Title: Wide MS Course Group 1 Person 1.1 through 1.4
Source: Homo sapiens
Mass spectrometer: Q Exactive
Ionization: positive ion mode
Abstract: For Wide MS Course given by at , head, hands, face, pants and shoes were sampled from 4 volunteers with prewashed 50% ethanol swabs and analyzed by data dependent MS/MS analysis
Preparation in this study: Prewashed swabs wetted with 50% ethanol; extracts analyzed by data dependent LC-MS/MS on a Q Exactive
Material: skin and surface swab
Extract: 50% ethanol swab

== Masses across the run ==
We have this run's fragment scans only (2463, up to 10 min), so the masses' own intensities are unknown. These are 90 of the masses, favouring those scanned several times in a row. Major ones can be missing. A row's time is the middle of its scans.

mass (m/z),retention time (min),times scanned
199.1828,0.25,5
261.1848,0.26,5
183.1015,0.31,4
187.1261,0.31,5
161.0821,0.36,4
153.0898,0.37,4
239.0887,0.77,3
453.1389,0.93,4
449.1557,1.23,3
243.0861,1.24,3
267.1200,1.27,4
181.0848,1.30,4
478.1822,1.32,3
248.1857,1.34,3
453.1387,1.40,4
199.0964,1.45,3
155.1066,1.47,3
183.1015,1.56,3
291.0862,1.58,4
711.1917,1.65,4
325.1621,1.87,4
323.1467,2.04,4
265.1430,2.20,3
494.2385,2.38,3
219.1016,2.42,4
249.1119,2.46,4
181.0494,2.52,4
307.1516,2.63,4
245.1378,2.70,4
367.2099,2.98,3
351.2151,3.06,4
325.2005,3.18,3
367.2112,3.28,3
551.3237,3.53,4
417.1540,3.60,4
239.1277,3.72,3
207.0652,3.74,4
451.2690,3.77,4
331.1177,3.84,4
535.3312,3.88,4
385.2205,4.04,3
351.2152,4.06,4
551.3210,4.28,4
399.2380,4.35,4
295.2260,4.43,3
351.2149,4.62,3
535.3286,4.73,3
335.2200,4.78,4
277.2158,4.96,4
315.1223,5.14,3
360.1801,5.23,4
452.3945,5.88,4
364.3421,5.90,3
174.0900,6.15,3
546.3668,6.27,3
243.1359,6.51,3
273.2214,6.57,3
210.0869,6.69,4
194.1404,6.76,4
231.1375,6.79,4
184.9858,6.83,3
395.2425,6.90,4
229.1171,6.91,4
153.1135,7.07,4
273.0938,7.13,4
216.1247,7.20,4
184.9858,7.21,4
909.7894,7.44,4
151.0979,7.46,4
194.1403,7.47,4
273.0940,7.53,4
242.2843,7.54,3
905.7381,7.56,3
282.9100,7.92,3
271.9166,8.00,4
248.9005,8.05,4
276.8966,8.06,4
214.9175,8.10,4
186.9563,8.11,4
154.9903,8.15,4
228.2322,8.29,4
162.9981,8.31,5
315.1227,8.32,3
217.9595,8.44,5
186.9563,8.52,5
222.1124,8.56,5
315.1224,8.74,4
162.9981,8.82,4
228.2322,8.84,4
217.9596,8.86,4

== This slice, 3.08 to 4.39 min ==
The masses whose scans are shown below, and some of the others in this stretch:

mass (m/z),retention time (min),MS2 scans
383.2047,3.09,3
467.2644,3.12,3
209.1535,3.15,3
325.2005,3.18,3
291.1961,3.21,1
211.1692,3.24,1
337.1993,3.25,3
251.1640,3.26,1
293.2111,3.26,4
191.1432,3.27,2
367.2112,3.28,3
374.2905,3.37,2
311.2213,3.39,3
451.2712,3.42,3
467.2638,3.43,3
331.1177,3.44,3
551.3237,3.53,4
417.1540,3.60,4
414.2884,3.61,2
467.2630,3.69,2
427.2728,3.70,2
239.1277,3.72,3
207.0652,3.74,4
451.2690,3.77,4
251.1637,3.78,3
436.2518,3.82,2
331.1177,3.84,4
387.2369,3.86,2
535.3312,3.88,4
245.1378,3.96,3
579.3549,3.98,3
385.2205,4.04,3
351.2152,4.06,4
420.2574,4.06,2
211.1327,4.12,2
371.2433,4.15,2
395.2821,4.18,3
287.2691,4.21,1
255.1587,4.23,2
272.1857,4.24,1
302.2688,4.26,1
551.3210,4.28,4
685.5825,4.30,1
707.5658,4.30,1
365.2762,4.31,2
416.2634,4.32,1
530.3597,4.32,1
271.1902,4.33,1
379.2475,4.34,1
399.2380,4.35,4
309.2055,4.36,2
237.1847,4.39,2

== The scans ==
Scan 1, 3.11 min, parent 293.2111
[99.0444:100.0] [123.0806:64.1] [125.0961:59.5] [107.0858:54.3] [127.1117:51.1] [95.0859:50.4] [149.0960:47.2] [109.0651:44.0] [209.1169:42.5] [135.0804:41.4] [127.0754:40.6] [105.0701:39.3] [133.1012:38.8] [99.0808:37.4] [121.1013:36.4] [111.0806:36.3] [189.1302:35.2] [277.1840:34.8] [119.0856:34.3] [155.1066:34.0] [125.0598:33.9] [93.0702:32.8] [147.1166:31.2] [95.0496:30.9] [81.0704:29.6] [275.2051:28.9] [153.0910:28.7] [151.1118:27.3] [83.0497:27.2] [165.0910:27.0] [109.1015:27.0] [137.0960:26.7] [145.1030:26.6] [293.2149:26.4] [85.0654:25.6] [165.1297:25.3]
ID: Composition C18H29O3+; not identified further.
Assigned peaks: 81.0704 C6H9+; 83.0497 C5H7O+; 85.0654 C5H9O+; 93.0702 C7H9+; 95.0496 C6H7O+; 95.0859 C7H11+; 99.0444 C5H7O2+; 99.0808 C6H11O+; 105.0701 C8H9+; 107.0858 C8H11+; 109.0651 C7H9O+; 109.1015 C8H13+; 111.0806 C7H11O+; 119.0856 C9H11+; 121.1013 C9H13+; 125.0598 C7H9O2+; 127.0754 C7H11O2+; 127.1117 C8H15O+; 133.1012 C10H13+; 137.0960 C9H13O+; 147.1166 C11H15+; 149.0960 C10H13O+; 151.1118 C10H15O+; 153.0910 C9H13O2+; 155.1066 C9H15O2+; 165.0910 C10H13O2+; 209.1169 C12H17O3+ loss of C6H12

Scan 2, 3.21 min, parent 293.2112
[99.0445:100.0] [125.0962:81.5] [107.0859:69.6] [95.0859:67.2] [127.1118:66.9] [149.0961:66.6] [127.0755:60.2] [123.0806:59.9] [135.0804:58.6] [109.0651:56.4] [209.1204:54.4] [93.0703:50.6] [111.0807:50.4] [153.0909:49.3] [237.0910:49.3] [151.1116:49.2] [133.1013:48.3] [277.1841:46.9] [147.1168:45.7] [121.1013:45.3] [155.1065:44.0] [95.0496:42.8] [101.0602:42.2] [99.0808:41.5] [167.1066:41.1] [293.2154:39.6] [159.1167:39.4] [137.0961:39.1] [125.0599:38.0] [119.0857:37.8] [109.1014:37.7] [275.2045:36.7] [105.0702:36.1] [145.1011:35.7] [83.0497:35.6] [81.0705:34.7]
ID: Composition C18H29O3+; not identified further.
Assigned peaks: 81.0705 C6H9+; 83.0497 C5H7O+; 93.0703 C7H9+; 95.0496 C6H7O+; 95.0859 C7H11+; 99.0445 C5H7O2+; 99.0808 C6H11O+; 101.0602 C5H9O2+; 105.0702 C8H9+; 107.0859 C8H11+; 109.0651 C7H9O+; 109.1014 C8H13+; 111.0807 C7H11O+; 119.0857 C9H11+; 121.1013 C9H13+; 125.0599 C7H9O2+; 127.0755 C7H11O2+; 127.1118 C8H15O+; 133.1013 C10H13+; 137.0961 C9H13O+; 145.1011 C11H13+; 147.1168 C11H15+; 149.0961 C10H13O+; 151.1116 C10H15O+; 153.0909 C9H13O2+; 155.1065 C9H15O2+; 159.1167 C12H15+; 167.1066 C10H15O2+

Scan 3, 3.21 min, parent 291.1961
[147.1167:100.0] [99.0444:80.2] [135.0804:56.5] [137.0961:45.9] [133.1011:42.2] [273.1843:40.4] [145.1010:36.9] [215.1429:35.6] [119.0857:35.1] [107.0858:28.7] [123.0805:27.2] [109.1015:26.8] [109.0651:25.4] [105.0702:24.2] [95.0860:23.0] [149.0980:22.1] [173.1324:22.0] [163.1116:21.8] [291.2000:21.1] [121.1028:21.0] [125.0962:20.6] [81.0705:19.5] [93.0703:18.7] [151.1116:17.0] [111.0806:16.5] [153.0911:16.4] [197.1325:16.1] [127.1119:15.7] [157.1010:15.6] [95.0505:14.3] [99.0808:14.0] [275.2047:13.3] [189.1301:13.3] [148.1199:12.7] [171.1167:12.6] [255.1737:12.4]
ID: Composition C18H27O3+; not identified further.
Assigned peaks: 81.0705 C6H9+; 93.0703 C7H9+; 95.0860 C7H11+; 99.0444 C5H7O2+; 99.0808 C6H11O+; 105.0702 C8H9+; 107.0858 C8H11+; 109.0651 C7H9O+; 109.1015 C8H13+; 111.0806 C7H11O+; 119.0857 C9H11+; 127.1119 C8H15O+; 133.1011 C10H13+; 137.0961 C9H13O+; 145.1010 C11H13+; 147.1167 C11H15+; 151.1116 C10H15O+; 153.0911 C9H13O2+; 157.1010 C12H13+; 163.1116 C11H15O+; 171.1167 C13H15+; 173.1324 C13H17+; 197.1325 C15H17+; 215.1429 C15H19O+ loss of C3H8O2; 255.1737 C18H23O+ loss of 2 H2O; 273.1843 C18H25O2+ loss of H2O

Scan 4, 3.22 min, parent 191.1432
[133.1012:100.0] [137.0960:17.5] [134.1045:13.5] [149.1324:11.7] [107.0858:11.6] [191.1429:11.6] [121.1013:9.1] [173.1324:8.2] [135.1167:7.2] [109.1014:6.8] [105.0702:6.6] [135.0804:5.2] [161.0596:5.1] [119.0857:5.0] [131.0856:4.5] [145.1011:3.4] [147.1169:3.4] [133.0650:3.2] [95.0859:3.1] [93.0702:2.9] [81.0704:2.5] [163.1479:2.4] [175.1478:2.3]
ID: Composition C13H19O+; not identified further.
Assigned peaks: 105.0702 C8H9+ loss of C5H10O; 107.0858 C8H11+ loss of C5H8O; 109.1014 C8H13+ loss of C5H6O; 119.0857 C9H11+ loss of C4H8O; 121.1013 C9H13+ loss of C4H6O; 131.0856 C10H11+ loss of C3H8O; 133.1012 C10H13+ loss of C3H6O; 135.1167 C10H15+ loss of C3H4O; 137.0960 C9H13O+ loss of C4H6; 149.1324 C11H17+ loss of C2H2O; 173.1324 C13H17+ loss of H2O; 191.1429 precursor

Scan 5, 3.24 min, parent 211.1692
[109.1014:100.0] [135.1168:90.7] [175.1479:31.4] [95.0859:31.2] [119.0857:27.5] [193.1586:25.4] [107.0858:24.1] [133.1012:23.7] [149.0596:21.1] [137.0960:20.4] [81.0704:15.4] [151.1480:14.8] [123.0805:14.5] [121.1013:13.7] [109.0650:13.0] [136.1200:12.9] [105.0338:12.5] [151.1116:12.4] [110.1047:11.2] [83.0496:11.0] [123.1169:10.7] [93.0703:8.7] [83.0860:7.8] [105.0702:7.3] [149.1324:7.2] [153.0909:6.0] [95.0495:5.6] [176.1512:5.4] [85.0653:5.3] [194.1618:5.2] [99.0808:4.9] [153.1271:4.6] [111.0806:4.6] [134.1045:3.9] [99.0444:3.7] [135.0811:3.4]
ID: Composition C13H23O2+; not identified further.
Assigned peaks: 81.0704 C6H9+; 83.0496 C5H7O+; 83.0860 C6H11+; 85.0653 C5H9O+; 93.0703 C7H9+; 95.0495 C6H7O+; 95.0859 C7H11+; 99.0808 C6H11O+; 105.0702 C8H9+; 107.0858 C8H11+; 109.0650 C7H9O+; 109.1014 C8H13+; 111.0806 C7H11O+; 121.1013 C9H13+ loss of C4H10O2; 123.1169 C9H15+ loss of C4H8O2; 133.1012 C10H13+; 135.1168 C10H15+ loss of C3H8O2; 137.0960 C9H13O+ loss of C4H10O; 149.1324 C11H17+ loss of C2H6O2; 151.1116 C10H15O+ loss of C3H8O; 151.1480 C11H19+ loss of C2H4O2; 153.0909 C9H13O2+ loss of C4H10; 153.1271 C10H17O+ loss of C3H6O; 175.1479 C13H19+ loss of 2 H2O; 193.1586 C13H21O+ loss of H2O

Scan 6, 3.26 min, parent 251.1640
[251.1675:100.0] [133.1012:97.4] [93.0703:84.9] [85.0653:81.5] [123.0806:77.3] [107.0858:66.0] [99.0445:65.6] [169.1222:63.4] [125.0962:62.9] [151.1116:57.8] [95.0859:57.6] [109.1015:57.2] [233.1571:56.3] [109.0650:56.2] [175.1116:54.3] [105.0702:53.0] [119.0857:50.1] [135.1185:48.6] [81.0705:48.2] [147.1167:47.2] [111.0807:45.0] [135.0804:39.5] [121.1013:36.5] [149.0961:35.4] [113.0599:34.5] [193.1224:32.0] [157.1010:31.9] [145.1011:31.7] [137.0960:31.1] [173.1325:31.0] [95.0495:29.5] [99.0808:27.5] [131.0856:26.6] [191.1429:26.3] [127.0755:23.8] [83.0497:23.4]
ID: Level 3: related to the [M+H-2H2O]+ ion of 5-hydroxyculmorin, CC1(C)C(O)CCC2(C)C3C(O)CC2(C)C(O)C31, with +O2 (+31.9898 Da). That gives C15H23O3+. The link is tentative.
Assigned peaks: 81.0705 C6H9+; 83.0497 C5H7O+; 85.0653 C5H9O+; 93.0703 C7H9+; 95.0859 C7H11+; 99.0445 C5H7O2+; 99.0808 C6H11O+; 105.0702 C8H9+; 107.0858 C8H11+; 109.0650 C7H9O+; 109.1015 C8H13+; 111.0807 C7H11O+; 113.0599 C6H9O2+; 119.0857 C9H11+; 121.1013 C9H13+; 127.0755 C7H11O2+; 131.0856 C10H11+; 133.1012 C10H13+; 137.0960 C9H13O+; 145.1011 C11H13+; 147.1167 C11H15+; 149.0961 C10H13O+; 169.1222 C10H17O2+ loss of C5H6O; 173.1325 C13H17+ loss of C2H6O3; 193.1224 C12H17O2+ loss of C3H6O

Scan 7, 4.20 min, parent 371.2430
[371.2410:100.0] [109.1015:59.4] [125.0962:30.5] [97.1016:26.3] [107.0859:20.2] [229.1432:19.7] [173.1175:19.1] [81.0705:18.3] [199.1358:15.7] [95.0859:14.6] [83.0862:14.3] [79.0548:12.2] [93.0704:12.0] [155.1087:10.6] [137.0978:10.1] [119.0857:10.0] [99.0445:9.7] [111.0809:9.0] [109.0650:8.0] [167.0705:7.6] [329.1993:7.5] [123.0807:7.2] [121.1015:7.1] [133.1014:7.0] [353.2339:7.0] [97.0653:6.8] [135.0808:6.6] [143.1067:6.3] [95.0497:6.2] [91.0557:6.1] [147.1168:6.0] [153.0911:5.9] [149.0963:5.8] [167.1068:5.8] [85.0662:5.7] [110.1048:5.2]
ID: Best formula C20H34O6 as [M+H]+; not identified further.
Assigned peaks: 79.0548 C6H7+; 81.0705 C6H9+; 83.0862 C6H11+; 93.0704 C7H9+; 95.0497 C6H7O+; 95.0859 C7H11+; 97.0653 C6H9O+; 97.1016 C7H13+; 99.0445 C5H7O2+; 107.0859 C8H11+; 109.0650 C7H9O+; 109.1015 C8H13+; 111.0809 C7H11O+; 119.0857 C9H11+; 121.1015 C9H13+; 133.1014 C10H13+; 143.1067 C8H15O2+; 147.1168 C11H15+; 149.0963 C10H13O+; 153.0911 C9H13O2+; 167.0705 C9H11O3+; 167.1068 C10H15O2+; 173.1175 C9H17O3+; 229.1432 C12H21O4+; 353.2339 C20H33O5+ loss of H2O; 371.2410 precursor

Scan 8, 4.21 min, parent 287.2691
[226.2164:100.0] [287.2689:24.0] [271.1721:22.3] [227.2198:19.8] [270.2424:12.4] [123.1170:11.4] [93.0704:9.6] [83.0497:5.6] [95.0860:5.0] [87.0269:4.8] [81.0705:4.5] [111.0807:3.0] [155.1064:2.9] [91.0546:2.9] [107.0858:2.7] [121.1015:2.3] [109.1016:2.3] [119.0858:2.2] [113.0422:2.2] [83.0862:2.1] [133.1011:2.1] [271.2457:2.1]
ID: Likely formula C16H34N2O2 ([M+H]+, ion C16H35N2O2+).
Assigned peaks: 81.0705 C6H9+; 83.0497 C5H7O+; 93.0704 C7H9+; 95.0860 C7H11+; 123.1170 C9H15+; 226.2164 C14H28NO+ loss of C2H7NO; 270.2424 C16H32NO2+ loss of NH3; 287.2689 precursor
Possible structures for C16H34N2O2 [M+H]+ (probability): 24% N-[2-(2-hydroxyethylamino)ethyl]dodecanamide, CCCCCCCCCCCC(=O)NCCNCCO; 76% something else

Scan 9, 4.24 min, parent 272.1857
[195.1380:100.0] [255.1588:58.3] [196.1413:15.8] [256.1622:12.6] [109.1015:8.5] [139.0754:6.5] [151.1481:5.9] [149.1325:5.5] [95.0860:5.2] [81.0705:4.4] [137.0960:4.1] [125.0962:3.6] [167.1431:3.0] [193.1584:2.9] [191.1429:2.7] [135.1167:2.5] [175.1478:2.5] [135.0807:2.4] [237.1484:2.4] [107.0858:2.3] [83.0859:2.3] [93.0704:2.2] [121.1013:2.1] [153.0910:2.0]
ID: Composition C14H26NO4+; not identified further.
Assigned peaks: 81.0705 C6H9+; 95.0860 C7H11+; 109.1015 C8H13+; 137.0960 C9H13O+; 139.0754 C8H11O2+; 149.1325 C11H17+; 151.1481 C11H19+; 195.1380 C12H19O2+ loss of C2H7NO2; 255.1588 C14H23O4+ loss of NH3

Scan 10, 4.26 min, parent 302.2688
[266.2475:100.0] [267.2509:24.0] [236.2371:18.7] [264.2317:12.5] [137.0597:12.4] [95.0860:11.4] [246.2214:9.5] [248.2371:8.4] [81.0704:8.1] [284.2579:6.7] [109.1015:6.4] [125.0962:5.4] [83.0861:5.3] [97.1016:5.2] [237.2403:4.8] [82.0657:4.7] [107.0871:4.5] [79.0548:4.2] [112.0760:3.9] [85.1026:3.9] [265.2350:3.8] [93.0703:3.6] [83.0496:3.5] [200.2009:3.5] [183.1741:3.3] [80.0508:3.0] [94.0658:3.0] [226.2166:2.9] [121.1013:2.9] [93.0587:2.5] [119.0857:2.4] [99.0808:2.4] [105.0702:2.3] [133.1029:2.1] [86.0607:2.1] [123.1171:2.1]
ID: Likely formula C17H35NO3 ([M+H]+, ion C17H36NO3+).
Assigned peaks: 79.0548 C6H7+; 81.0704 C6H9+; 82.0657 C5H8N+; 83.0861 C6H11+; 95.0860 C7H11+; 97.1016 C7H13+; 109.1015 C8H13+; 236.2371 C16H30N+; 248.2371 C17H30N+ loss of 3 H2O; 266.2475 C17H32NO+ loss of 2 H2O; 284.2579 C17H34NO2+ loss of H2O

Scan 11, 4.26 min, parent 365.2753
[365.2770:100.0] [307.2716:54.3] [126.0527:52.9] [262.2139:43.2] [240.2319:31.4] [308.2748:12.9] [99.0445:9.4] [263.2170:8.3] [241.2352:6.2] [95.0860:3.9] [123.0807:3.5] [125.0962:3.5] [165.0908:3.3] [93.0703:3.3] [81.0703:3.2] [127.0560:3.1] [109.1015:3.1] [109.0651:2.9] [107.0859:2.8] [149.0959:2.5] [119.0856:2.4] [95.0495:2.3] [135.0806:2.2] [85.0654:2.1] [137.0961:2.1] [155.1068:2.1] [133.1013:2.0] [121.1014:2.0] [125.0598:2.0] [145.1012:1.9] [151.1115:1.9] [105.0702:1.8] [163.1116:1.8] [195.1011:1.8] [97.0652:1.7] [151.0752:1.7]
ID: Likely Lauramidopropyl betaine, CCCCCCCCCCCC(=O)NCCC[N+](C)(C)CC(=O)[O-] or a close isomer (C19H38N2O3, [M+Na]+).
Assigned peaks: 81.0703 C6H9+; 93.0703 C7H9+; 95.0495 C6H7O+; 95.0860 C7H11+; 99.0445 C5H7O2+; 107.0859 C8H11+; 109.0651 C7H9O+; 109.1015 C8H13+; 119.0856 C9H11+; 126.0527 C4H9NNaO2+; 149.0959 C10H13O+; 165.0908 C10H13O2+; 240.2319 C15H30NO+; 262.2139 C15H29NNaO+; 307.2716 C17H36N2NaO+ loss of C2H2O2; 365.2770 precursor

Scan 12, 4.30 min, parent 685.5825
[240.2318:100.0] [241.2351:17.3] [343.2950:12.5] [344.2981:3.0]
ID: Composition C38H77N4O6+; not identified further.
Assigned peaks: 240.2318 C15H30NO+; 343.2950 C19H39N2O3+

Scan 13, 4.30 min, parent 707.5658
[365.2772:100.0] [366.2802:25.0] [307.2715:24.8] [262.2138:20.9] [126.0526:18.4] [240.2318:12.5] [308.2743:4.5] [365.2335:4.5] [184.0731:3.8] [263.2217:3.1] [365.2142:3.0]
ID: Elutes with scan 11, and together they fit one molecule, C19H38N2O3, as [M+Na]+ there and [2M+Na]+ here. That would make the ion C38H76N4NaO6+.
Assigned peaks: 126.0526 C4H9NNaO2+; 240.2318 C15H30NO+

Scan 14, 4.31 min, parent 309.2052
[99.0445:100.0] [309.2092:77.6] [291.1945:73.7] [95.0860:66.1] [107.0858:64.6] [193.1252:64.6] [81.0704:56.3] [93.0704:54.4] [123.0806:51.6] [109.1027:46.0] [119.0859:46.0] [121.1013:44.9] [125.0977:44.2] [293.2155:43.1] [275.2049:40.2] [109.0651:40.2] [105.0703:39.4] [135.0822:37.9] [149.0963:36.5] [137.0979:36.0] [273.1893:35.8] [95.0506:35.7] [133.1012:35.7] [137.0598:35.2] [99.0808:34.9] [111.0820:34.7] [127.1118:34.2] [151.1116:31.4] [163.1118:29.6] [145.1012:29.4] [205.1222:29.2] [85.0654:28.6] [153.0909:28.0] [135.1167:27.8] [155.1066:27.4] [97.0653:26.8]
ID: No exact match. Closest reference: FA 18:3;O2 ([M+H-H2O]+ 293.2111), shifted by +15.9949 (+O). That gives C18H29O4+. The scaffold is a hypothesis.
Assigned peaks: 81.0704 C6H9+; 85.0654 C5H9O+; 93.0704 C7H9+; 95.0860 C7H11+; 97.0653 C6H9O+; 99.0445 C5H7O2+; 99.0808 C6H11O+; 105.0703 C8H9+; 107.0858 C8H11+; 109.0651 C7H9O+; 119.0859 C9H11+; 121.1013 C9H13+; 133.1012 C10H13+; 135.1167 C10H15+; 137.0598 C8H9O2+; 145.1012 C11H13+; 149.0963 C10H13O+; 151.1116 C10H15O+; 153.0909 C9H13O2+; 163.1118 C11H15O+; 205.1222 C13H17O2+; 291.1945 C18H27O3+ loss of H2O; 309.2092 precursor

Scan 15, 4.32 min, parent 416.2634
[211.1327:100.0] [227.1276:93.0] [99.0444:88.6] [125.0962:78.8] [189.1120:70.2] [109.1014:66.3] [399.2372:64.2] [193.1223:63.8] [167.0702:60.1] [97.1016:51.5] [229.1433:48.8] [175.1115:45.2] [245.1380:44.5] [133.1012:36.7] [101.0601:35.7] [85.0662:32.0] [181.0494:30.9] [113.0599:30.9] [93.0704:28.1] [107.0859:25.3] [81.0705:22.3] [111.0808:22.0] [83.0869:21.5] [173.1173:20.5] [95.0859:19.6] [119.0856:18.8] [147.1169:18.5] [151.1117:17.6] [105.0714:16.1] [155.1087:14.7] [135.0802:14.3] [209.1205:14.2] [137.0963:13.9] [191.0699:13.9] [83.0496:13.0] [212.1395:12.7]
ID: Likely formula C21H34O7 ([M+NH4]+, ion C21H38NO7+).
Assigned peaks: 81.0705 C6H9+; 83.0496 C5H7O+; 93.0704 C7H9+; 95.0859 C7H11+; 97.1016 C7H13+; 99.0444 C5H7O2+; 101.0601 C5H9O2+; 107.0859 C8H11+; 109.1014 C8H13+; 111.0808 C7H11O+; 113.0599 C6H9O2+; 119.0856 C9H11+; 133.1012 C10H13+; 137.0963 C9H13O+; 147.1169 C11H15+; 151.1117 C10H15O+; 167.0702 C9H11O3+; 173.1173 C9H17O3+; 175.1115 C12H15O+; 181.0494 C9H9O4+; 189.1120 C9H17O4+; 191.0699 C11H11O3+; 193.1223 C12H17O2+; 209.1205 C15H15N+•; 211.1327 C12H19O3+; 227.1276 C12H19O4+; 229.1433 C12H21O4+; 245.1380 C12H21O5+; 399.2372 C21H35O7+ loss of NH3

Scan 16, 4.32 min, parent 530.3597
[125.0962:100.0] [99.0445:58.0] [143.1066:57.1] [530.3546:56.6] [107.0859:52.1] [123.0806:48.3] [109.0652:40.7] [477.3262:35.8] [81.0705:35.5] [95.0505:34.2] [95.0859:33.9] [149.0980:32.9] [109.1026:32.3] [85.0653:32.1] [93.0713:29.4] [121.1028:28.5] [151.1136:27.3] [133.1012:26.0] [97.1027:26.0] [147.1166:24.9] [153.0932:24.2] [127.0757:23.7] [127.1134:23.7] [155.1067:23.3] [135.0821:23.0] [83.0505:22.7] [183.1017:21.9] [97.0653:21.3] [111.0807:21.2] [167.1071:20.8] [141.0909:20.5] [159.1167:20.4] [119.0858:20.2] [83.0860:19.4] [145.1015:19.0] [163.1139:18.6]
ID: Low-mass fragments fit 167.1071 C10H15O2+, 159.1167 C12H15+, 155.1067 C9H15O2+, 147.1166 C11H15+, 145.1015 C11H13+, 143.1066 C8H15O2+, 141.0909 C8H13O2+, 133.1012 C10H13+, 127.0757 C7H11O2+, 119.0858 C9H11+, 111.0807 C7H11O+, 109.0652 C7H9O+, 107.0859 C8H11+, 99.0445 C5H7O2+, 97.0653 C6H9O+, 95.0859 C7H11+, 85.0653 C5H9O+, 83.0860 C6H11+, 81.0705 C6H9+.

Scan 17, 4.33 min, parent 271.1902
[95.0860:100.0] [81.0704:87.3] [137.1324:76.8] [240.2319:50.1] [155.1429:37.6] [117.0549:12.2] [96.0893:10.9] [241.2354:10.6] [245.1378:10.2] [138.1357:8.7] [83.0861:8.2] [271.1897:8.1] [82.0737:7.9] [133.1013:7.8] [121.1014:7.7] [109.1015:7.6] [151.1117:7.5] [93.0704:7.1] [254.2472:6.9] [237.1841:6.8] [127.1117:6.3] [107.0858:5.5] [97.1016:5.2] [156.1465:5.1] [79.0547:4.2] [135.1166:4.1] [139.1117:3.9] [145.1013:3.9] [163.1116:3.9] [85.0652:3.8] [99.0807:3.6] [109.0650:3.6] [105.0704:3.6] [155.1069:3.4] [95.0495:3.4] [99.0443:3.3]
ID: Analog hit: FA 12:1;O | [M+H]+ | delta +56.0262 | +C3H4O. So [M+H]+ of C15H26O4. The scaffold is a hypothesis.
Assigned peaks: 79.0547 C6H7+; 81.0704 C6H9+; 83.0861 C6H11+; 85.0652 C5H9O+; 93.0704 C7H9+; 95.0860 C7H11+; 97.1016 C7H13+; 99.0807 C6H11O+; 105.0704 C8H9+; 107.0858 C8H11+; 109.0650 C7H9O+; 109.1015 C8H13+; 121.1014 C9H13+; 133.1013 C10H13+; 135.1166 C10H15+; 137.1324 C10H17+; 139.1117 C9H15O+; 151.1117 C10H15O+; 155.1069 C9H15O2+; 155.1429 C10H19O+; 271.1897 precursor

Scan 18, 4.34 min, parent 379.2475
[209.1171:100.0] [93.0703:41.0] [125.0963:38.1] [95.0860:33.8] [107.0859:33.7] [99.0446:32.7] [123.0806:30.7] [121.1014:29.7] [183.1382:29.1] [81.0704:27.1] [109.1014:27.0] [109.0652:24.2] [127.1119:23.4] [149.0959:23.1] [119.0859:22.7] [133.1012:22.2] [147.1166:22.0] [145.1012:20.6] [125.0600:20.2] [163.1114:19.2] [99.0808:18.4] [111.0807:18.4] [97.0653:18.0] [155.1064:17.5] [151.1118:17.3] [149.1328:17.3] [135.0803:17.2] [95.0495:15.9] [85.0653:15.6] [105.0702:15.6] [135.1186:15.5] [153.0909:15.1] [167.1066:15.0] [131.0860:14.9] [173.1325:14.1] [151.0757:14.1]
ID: Likely formula C22H34O5 ([M+H]+, ion C22H35O5+).
Assigned peaks: 81.0704 C6H9+; 85.0653 C5H9O+; 93.0703 C7H9+; 95.0495 C6H7O+; 95.0860 C7H11+; 97.0653 C6H9O+; 99.0446 C5H7O2+; 99.0808 C6H11O+; 105.0702 C8H9+; 107.0859 C8H11+; 109.0652 C7H9O+; 109.1014 C8H13+; 111.0807 C7H11O+; 119.0859 C9H11+; 121.1014 C9H13+; 125.0600 C7H9O2+; 127.1119 C8H15O+; 131.0860 C10H11+; 133.1012 C10H13+; 145.1012 C11H13+; 147.1166 C11H15+; 149.0959 C10H13O+; 149.1328 C11H17+; 151.0757 C9H11O2+; 151.1118 C10H15O+; 153.0909 C9H13O2+; 155.1064 C9H15O2+; 163.1114 C11H15O+; 167.1066 C10H15O2+; 173.1325 C13H17+; 183.1382 C11H19O2+; 209.1171 C12H17O3+

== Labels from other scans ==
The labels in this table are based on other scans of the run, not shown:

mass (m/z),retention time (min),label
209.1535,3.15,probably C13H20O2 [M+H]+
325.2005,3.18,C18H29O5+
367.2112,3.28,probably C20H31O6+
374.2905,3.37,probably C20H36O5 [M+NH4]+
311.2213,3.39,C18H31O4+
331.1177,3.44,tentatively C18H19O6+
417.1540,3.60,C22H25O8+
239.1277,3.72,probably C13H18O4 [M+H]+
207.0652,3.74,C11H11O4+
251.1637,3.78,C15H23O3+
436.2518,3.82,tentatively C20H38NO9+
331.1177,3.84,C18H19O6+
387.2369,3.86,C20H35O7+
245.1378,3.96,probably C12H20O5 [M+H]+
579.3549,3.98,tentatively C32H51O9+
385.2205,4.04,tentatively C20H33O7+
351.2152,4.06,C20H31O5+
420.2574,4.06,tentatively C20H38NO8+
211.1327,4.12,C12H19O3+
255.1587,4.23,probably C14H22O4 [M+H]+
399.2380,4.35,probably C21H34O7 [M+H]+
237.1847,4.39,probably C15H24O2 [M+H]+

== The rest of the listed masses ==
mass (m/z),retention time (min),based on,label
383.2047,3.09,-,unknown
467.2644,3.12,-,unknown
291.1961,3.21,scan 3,C18H27O3+
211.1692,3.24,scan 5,C13H23O2+
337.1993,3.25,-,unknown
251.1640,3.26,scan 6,C15H23O3+
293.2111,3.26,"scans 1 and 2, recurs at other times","C18H29O3+ (perhaps background, or a peak's tail)"
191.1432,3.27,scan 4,C13H19O+
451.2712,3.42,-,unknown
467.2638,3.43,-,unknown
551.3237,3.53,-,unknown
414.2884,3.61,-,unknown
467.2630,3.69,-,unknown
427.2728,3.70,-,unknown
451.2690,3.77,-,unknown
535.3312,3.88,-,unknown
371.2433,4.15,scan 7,probably C20H34O6 [M+H]+
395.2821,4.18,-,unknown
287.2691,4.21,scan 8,probably C16H34N2O2 [M+H]+
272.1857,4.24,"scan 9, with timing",probably [M+NH4]+ of the molecule that gives 255.1587 (C14H22O4)
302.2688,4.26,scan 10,probably C17H35NO3 [M+H]+
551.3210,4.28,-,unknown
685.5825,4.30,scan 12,C38H77N4O6+
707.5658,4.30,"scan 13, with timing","probably [2M+Na]+ of the molecule that gives 365.2762 (likely Lauramidopropyl betaine or an isomer), usually a lab contaminant"
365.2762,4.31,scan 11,"likely Lauramidopropyl betaine or an isomer, C19H38N2O3 [M+Na]+, usually a lab contaminant"
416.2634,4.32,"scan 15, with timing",probably [M+NH4]+ of the molecule that gives 399.2380 (C21H34O7)
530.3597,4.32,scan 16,unknown
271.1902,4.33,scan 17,probably C15H26O4 [M+H]+
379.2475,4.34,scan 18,probably C22H34O5 [M+H]+
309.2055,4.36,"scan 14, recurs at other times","C18H29O4+ (perhaps background, or a peak's tail)"

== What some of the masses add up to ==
- At 4.23 min, 2 masses probably come from one molecule, C14H22O4: 255.1587 [M+H]+ and 272.1857 [M+NH4]+.
- At 4.31 min, 2 masses probably come from one molecule, likely Lauramidopropyl betaine or an isomer (C19H38N2O3), usually a lab contaminant: 365.2762 [M+Na]+ and 707.5658 [2M+Na]+.
- At 4.35 min, 2 masses probably come from one molecule, C21H34O7: 399.2380 [M+H]+ and 416.2634 [M+NH4]+.